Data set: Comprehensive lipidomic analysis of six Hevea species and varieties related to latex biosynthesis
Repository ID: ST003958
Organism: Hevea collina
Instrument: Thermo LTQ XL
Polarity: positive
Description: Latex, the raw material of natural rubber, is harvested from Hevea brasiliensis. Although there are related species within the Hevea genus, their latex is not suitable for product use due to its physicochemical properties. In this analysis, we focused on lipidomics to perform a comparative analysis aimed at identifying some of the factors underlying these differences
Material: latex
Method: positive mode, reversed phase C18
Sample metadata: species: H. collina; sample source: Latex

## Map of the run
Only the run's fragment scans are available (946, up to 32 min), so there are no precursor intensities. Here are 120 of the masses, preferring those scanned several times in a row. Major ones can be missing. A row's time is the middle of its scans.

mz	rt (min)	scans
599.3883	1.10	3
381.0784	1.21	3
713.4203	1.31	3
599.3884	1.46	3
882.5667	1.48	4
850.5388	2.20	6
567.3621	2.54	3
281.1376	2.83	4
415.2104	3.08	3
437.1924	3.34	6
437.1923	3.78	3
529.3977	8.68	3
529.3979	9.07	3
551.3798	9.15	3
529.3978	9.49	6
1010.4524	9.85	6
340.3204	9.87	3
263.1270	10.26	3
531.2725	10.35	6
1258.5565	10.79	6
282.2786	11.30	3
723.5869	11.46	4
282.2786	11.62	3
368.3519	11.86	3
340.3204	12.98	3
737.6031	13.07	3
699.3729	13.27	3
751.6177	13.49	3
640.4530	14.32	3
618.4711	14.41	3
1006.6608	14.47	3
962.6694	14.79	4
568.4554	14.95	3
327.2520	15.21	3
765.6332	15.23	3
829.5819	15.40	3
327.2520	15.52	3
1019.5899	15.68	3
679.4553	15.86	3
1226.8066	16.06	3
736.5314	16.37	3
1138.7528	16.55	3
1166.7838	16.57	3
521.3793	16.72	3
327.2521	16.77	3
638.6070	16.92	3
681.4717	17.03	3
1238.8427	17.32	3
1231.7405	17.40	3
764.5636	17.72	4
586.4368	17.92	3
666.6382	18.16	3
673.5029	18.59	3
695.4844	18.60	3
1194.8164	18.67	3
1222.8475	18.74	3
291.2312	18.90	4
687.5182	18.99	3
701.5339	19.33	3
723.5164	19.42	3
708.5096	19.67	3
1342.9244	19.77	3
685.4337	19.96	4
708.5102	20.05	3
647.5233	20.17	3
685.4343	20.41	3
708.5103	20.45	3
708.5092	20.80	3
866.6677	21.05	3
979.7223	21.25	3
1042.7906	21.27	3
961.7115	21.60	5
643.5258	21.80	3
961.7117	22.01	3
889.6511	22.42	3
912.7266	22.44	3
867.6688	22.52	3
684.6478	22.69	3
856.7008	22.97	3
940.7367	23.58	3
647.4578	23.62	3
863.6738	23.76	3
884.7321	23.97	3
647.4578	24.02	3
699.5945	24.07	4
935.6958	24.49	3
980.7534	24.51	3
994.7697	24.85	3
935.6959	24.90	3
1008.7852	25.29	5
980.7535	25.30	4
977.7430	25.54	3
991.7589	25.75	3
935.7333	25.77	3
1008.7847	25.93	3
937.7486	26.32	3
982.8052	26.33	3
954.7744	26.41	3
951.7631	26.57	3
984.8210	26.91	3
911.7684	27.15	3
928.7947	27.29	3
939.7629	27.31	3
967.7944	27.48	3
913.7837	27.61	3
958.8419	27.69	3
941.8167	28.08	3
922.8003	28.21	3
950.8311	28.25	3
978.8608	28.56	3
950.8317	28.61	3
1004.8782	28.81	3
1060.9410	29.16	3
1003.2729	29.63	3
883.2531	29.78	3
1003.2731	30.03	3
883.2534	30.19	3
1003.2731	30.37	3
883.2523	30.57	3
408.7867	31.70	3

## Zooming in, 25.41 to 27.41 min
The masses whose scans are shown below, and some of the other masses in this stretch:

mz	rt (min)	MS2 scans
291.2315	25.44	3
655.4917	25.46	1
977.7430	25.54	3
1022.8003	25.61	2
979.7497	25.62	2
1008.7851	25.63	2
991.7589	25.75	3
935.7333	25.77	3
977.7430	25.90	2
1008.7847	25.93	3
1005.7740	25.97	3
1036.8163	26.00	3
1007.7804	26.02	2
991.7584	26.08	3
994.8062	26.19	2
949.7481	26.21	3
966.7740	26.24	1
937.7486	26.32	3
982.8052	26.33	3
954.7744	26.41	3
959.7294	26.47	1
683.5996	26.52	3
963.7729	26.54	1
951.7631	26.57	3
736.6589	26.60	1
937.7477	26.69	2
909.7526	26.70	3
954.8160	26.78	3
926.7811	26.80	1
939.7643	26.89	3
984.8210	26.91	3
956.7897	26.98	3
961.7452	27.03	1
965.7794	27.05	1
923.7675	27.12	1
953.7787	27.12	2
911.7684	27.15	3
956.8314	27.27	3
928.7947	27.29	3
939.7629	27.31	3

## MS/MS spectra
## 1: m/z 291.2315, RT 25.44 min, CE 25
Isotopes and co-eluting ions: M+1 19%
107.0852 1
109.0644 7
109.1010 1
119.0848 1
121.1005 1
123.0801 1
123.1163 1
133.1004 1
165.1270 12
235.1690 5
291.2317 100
Assigned product ions: 235.1690 C15H23O2+, 165.1270 C11H17O+, 123.0801 C8H11O+, 109.0644 C7H9O+. Likely formula C19H30O2 ([M+H]+, ion C19H31O2+). Estimated probability 0.83.

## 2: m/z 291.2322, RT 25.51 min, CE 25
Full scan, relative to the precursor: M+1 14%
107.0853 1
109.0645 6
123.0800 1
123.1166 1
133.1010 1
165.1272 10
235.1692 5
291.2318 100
Assigned product ions: 165.1272 C11H17O+, 109.0645 C7H9O+, 107.0853 C8H11+. Likely formula C19H30O2 ([M+H]+, ion C19H31O2+). Estimated probability 0.83.

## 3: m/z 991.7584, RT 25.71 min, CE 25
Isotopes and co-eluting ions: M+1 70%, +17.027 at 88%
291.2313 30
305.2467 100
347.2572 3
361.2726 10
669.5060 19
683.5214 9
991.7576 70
Assigned ions: 669.5060 C42H69O6+, 361.2726 C23H37O3+, 305.2467 C20H33O2+, 291.2313 C19H31O2+. Ion formula probably C62H103O9+. Estimated probability 0.50.
Ranked candidates for C62H102O9 [M+H]+:
  CCCCCc1cc(C)c(CCCCCCCCC(=O)OCC(COC(=O)CCCCCCCCc2oc(CCCCC)c(C)c2C)OC(=O)CCCCCCCCc2oc(CCCCC)c(C)c2C)o1 (in silico) (0.11)
  none of these (0.89)

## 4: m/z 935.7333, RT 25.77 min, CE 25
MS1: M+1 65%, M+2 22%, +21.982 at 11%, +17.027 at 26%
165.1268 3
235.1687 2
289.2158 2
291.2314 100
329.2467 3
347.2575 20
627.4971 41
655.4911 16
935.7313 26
Ion formula probably C59H99O8+. Estimated probability 0.50.

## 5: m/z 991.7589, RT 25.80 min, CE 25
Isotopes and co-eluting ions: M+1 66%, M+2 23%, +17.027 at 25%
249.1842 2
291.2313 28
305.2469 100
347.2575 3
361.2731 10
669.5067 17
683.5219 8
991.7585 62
Assigned ions: 683.5219 C43H71O6+, 669.5067 C42H69O6+, 305.2469 C20H33O2+, 291.2313 C19H31O2+. Ion formula probably C62H103O9+. Estimated probability 0.50.
Ranked candidates for C62H102O9 [M+H]+:
  CCCCCc1cc(C)c(CCCCCCCCC(=O)OCC(COC(=O)CCCCCCCCc2oc(CCCCC)c(C)c2C)OC(=O)CCCCCCCCc2oc(CCCCC)c(C)c2C)o1 (in silico) (0.11)
  none of these (0.89)

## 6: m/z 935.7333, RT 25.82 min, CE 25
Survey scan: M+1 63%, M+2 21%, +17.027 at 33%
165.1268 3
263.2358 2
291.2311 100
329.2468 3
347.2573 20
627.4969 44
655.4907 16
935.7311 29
Assigned ions: 627.4969 C40H67O5+, 347.2573 C22H35O3+, 291.2311 C19H31O2+. Ion formula probably C59H99O8+. Estimated probability 0.50.

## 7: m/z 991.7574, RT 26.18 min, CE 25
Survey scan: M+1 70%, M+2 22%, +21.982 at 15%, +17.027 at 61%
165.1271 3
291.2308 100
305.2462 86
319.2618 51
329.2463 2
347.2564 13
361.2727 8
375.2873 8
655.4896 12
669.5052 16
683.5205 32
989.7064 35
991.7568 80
Assigned ions: 683.5205 C43H71O6+, 669.5052 C42H69O6+, 347.2564 C22H35O3+, 319.2618 C21H35O2+, 305.2462 C20H33O2+, 291.2308 C19H31O2+. Ion formula probably C62H103O9+. Estimated probability 0.50.
Ranked candidates for C62H102O9 [M+H]+:
  CCCCCc1cc(C)c(CCCCCCCCC(=O)OCC(COC(=O)CCCCCCCCc2oc(CCCCC)c(C)c2C)OC(=O)CCCCCCCCc2oc(CCCCC)c(C)c2C)o1 (in silico) (0.11)
  none of these (0.89)

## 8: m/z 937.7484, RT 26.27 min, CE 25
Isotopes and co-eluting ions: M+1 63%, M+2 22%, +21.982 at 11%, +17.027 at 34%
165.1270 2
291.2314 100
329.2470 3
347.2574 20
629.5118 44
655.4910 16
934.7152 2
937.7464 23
Assigned ions: 655.4910 C41H67O6+, 629.5118 C40H69O5+, 291.2314 C19H31O2+. Likely formula C59H100O8 ([M+H]+, ion C59H101O8+). Estimated probability 0.83.

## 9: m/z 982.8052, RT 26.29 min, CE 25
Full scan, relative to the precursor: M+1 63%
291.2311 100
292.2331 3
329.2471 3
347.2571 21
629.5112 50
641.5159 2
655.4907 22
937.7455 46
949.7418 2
Assigned product ions: 937.7455 C59H101O8+, 655.4907 C41H67O6+, 629.5112 C40H69O5+, 291.2311 C19H31O2+. Likely formula C61H104O8 ([M+NH4]+, ion C61H108NO8+). Estimated probability 0.85.

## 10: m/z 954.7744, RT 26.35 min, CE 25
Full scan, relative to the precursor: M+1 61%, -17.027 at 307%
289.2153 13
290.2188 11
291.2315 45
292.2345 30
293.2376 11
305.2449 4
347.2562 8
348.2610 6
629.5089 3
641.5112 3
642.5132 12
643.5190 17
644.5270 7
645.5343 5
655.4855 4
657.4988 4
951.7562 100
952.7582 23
Ion formula probably C59H104NO8+. Another ion of the same compound would help confirm this.

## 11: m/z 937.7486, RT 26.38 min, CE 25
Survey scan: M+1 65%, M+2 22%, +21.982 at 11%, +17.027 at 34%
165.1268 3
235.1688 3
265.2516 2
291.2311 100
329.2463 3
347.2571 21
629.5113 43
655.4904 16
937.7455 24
Fragments: 629.5113 C40H69O5+, 291.2311 C19H31O2+. Likely formula C59H100O8 ([M+H]+, ion C59H101O8+). Estimated probability 0.83.

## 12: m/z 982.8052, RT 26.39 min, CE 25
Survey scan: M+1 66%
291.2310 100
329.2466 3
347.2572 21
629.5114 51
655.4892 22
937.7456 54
Assigned ions: 937.7456 C59H101O8+, 291.2310 C19H31O2+. Likely formula C61H104O8 ([M+NH4]+, ion C61H108NO8+). Estimated probability 0.85.

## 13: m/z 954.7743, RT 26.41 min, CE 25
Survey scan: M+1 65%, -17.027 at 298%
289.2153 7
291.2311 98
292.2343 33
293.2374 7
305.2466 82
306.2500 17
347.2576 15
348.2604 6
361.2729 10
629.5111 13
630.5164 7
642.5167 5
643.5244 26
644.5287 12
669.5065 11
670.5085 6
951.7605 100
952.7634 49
Fragments: 669.5065 C42H69O6+, 643.5244 C41H71O5+, 629.5111 C40H69O5+, 361.2729 C23H37O3+, 305.2466 C20H33O2+, 291.2311 C19H31O2+. Likely formula C59H100O8 ([M+NH4]+, ion C59H104NO8+). Estimated probability 0.90.

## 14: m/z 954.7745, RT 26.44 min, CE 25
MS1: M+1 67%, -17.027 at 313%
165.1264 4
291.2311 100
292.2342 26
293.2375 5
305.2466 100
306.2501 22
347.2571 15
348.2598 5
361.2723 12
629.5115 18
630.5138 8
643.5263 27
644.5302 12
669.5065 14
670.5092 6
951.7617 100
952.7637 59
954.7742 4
Peaks explained: 643.5263 C41H71O5+, 305.2466 C20H33O2+, 291.2311 C19H31O2+. Likely formula C59H100O8 ([M+NH4]+, ion C59H104NO8+). Estimated probability 0.90.

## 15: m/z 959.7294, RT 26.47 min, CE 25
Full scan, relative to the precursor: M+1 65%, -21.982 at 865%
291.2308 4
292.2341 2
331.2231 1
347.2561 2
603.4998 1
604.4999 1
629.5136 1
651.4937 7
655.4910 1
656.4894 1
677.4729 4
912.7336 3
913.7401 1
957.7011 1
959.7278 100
Comes out with scan 13, and the two masses fit one molecule, C59H100O8, as [M+NH4]+ there and [M+Na]+ here. That would make the ion C59H100NaO8+.

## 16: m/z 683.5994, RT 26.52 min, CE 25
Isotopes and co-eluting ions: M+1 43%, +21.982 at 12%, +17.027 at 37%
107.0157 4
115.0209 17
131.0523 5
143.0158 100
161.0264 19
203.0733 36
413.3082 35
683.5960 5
Fragments: 203.0733 C9H15O3S+, 161.0264 C6H9O3S+, 143.0158 C6H7O2S+, 115.0209 C5H7OS+. [M+H]+ of C42H82O4S; a weak lead is octadecyl 3-(3-octadecoxy-3-oxopropyl)sulfanylpropanoate, CCCCCCCCCCCCCCCCCCOC(=O)CCSCCC(=O)OCCCCCCCCCCCCCCCCCC or something close to it. Estimated probability 0.60.

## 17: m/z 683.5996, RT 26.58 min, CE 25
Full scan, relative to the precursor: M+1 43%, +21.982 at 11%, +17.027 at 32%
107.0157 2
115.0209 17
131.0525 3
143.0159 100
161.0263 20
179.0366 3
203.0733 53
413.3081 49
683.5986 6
Assigned ions: 203.0733 C9H15O3S+, 161.0263 C6H9O3S+, 143.0159 C6H7O2S+, 115.0209 C5H7OS+. [M+H]+ of C42H82O4S; a weak lead is octadecyl 3-(3-octadecoxy-3-oxopropyl)sulfanylpropanoate, CCCCCCCCCCCCCCCCCCOC(=O)CCSCCC(=O)OCCCCCCCCCCCCCCCCCC or something close to it. Estimated probability 0.60.

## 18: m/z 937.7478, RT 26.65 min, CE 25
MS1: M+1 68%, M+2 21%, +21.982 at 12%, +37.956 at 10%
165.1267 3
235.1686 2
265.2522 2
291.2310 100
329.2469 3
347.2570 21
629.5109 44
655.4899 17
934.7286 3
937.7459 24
Peaks explained: 655.4899 C41H67O6+, 629.5109 C40H69O5+, 347.2570 C22H35O3+, 291.2310 C19H31O2+. Likely formula C59H100O8 ([M+H]+, ion C59H101O8+). Estimated probability 0.83.

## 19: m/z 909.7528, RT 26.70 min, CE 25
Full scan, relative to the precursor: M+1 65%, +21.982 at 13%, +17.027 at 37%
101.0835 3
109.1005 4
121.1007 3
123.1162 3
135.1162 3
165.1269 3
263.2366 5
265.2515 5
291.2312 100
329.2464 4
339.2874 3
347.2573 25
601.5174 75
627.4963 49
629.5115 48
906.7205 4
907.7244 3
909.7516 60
Peaks explained: 601.5174 C39H69O4+, 291.2312 C19H31O2+. Likely formula C58H100O7 ([M+H]+, ion C58H101O7+). Estimated probability 0.94.
Ranked candidates for C58H100O7 [M+H]+:
  CCCCCC=CCC=CCCCCCCCC(=O)OC(COC(=O)CCCCCCCC=CCCCCCCCC)COC(=O)CCCCCCCCc1oc(CCCCC)cc1C (in silico) (0.17)
  none of these (0.83)

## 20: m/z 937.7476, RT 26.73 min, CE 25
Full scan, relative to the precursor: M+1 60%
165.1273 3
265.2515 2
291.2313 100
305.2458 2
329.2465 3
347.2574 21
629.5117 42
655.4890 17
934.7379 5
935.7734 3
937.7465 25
Peaks explained: 629.5117 C40H69O5+, 291.2313 C19H31O2+. Likely formula C59H100O8 ([M+H]+, ion C59H101O8+). Estimated probability 0.83.

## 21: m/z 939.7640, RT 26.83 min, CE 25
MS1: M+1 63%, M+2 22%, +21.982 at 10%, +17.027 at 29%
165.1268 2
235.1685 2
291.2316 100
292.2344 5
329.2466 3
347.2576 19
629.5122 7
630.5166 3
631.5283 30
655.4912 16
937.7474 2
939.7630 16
Assigned ions: 655.4912 C41H67O6+, 631.5283 C40H71O5+, 629.5122 C40H69O5+. Ion formula probably C59H103O8+.

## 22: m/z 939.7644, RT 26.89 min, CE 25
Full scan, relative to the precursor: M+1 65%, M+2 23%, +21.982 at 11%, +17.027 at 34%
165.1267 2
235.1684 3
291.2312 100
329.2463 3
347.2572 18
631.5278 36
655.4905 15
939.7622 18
Fragments: 655.4905 C41H67O6+, 631.5278 C40H71O5+, 347.2572 C22H35O3+, 291.2312 C19H31O2+. Ion formula probably C59H103O8+. Estimated probability 0.66.

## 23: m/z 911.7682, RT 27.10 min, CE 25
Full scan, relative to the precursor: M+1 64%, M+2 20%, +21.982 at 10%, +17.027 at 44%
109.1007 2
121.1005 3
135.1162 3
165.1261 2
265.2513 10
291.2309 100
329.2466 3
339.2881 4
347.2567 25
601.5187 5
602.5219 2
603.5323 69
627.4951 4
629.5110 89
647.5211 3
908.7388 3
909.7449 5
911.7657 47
Fragments: 629.5110 C40H69O5+, 291.2309 C19H31O2+. Ion formula probably C58H103O7+. Estimated probability 0.70.

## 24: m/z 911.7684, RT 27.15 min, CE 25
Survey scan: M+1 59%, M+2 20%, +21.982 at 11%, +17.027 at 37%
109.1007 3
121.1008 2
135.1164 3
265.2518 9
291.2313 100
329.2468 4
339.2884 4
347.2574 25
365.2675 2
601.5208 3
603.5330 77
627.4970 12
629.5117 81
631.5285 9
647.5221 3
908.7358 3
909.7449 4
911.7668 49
Ion formula probably C58H103O7+. Estimated probability 0.70.

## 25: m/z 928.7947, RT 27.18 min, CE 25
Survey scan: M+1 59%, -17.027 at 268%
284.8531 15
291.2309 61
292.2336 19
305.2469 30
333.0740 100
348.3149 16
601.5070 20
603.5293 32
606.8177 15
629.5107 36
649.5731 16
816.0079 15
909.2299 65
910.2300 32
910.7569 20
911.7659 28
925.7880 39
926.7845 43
Ion formula probably C58H106NO7+. Another ion of the same compound would help confirm this.

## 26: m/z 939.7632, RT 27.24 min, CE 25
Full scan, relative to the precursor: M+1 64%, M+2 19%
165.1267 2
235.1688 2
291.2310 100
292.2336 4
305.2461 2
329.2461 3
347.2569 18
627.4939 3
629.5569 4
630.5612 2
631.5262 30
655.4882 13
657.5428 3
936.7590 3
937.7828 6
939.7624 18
Assigned product ions: 655.4882 C41H67O6+, 631.5262 C40H71O5+, 347.2569 C22H35O3+, 291.2310 C19H31O2+. Ion formula probably C59H103O8+. Estimated probability 0.66.

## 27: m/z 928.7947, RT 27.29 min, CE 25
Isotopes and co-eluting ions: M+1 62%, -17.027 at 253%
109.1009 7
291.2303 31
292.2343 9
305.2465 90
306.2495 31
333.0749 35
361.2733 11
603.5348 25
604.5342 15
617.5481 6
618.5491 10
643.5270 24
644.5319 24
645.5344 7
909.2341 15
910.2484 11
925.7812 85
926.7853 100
Ion formula probably C58H106NO7+. Another ion of the same compound would help confirm this.

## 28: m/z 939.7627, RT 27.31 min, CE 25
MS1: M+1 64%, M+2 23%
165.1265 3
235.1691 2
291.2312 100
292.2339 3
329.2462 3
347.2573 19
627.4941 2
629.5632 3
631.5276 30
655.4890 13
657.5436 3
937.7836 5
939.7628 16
Assigned ions: 655.4890 C41H67O6+, 631.5276 C40H71O5+, 347.2573 C22H35O3+, 291.2312 C19H31O2+. Ion formula probably C59H103O8+. Estimated probability 0.66.

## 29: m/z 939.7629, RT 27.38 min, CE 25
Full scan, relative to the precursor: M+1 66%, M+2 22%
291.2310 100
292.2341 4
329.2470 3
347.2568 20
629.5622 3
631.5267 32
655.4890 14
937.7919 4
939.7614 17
Assigned ions: 631.5267 C40H71O5+, 347.2568 C22H35O3+, 291.2310 C19H31O2+. Ion formula probably C59H103O8+. Estimated probability 0.66.

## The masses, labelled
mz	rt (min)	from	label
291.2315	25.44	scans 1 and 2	probably C19H30O2 [M+H]+
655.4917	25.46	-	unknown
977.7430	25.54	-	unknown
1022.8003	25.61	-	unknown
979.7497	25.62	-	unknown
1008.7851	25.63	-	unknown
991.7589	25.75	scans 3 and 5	tentatively C62H103O9+
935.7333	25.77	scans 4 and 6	tentatively C59H99O8+
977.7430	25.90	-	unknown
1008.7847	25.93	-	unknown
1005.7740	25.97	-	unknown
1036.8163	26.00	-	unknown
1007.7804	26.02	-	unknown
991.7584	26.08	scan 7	tentatively C62H103O9+
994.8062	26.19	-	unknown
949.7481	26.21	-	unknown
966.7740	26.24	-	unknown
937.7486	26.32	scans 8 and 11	probably C59H100O8 [M+H]+
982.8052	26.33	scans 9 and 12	probably C61H104O8 [M+NH4]+
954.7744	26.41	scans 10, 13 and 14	probably C59H100O8 [M+NH4]+
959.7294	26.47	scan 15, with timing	probably [M+Na]+ of the molecule that gives 954.7744 (C59H100O8)
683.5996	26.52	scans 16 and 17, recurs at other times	tentatively octadecyl 3-(3-octadecoxy-3-oxopropyl)sulfanylpropanoate or an isomer, C42H82O4S [M+H]+, usually a lab contaminant (perhaps background, or a peak's tail)
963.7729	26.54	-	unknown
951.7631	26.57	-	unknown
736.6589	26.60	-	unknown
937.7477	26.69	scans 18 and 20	probably C59H100O8 [M+H]+
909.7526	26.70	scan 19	probably C58H100O7 [M+H]+
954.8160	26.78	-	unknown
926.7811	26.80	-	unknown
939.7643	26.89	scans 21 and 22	tentatively C59H103O8+
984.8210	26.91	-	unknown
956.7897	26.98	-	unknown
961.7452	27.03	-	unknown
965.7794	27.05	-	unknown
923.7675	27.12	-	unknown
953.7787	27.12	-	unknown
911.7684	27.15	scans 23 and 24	tentatively C58H103O7+
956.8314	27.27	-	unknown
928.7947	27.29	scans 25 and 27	tentatively C58H106NO7+
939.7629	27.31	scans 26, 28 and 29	tentatively C59H103O8+

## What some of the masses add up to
- At 26.41 min, 2 masses probably come from one molecule, C59H100O8: 954.7744 [M+NH4]+ and 959.7294 [M+Na]+.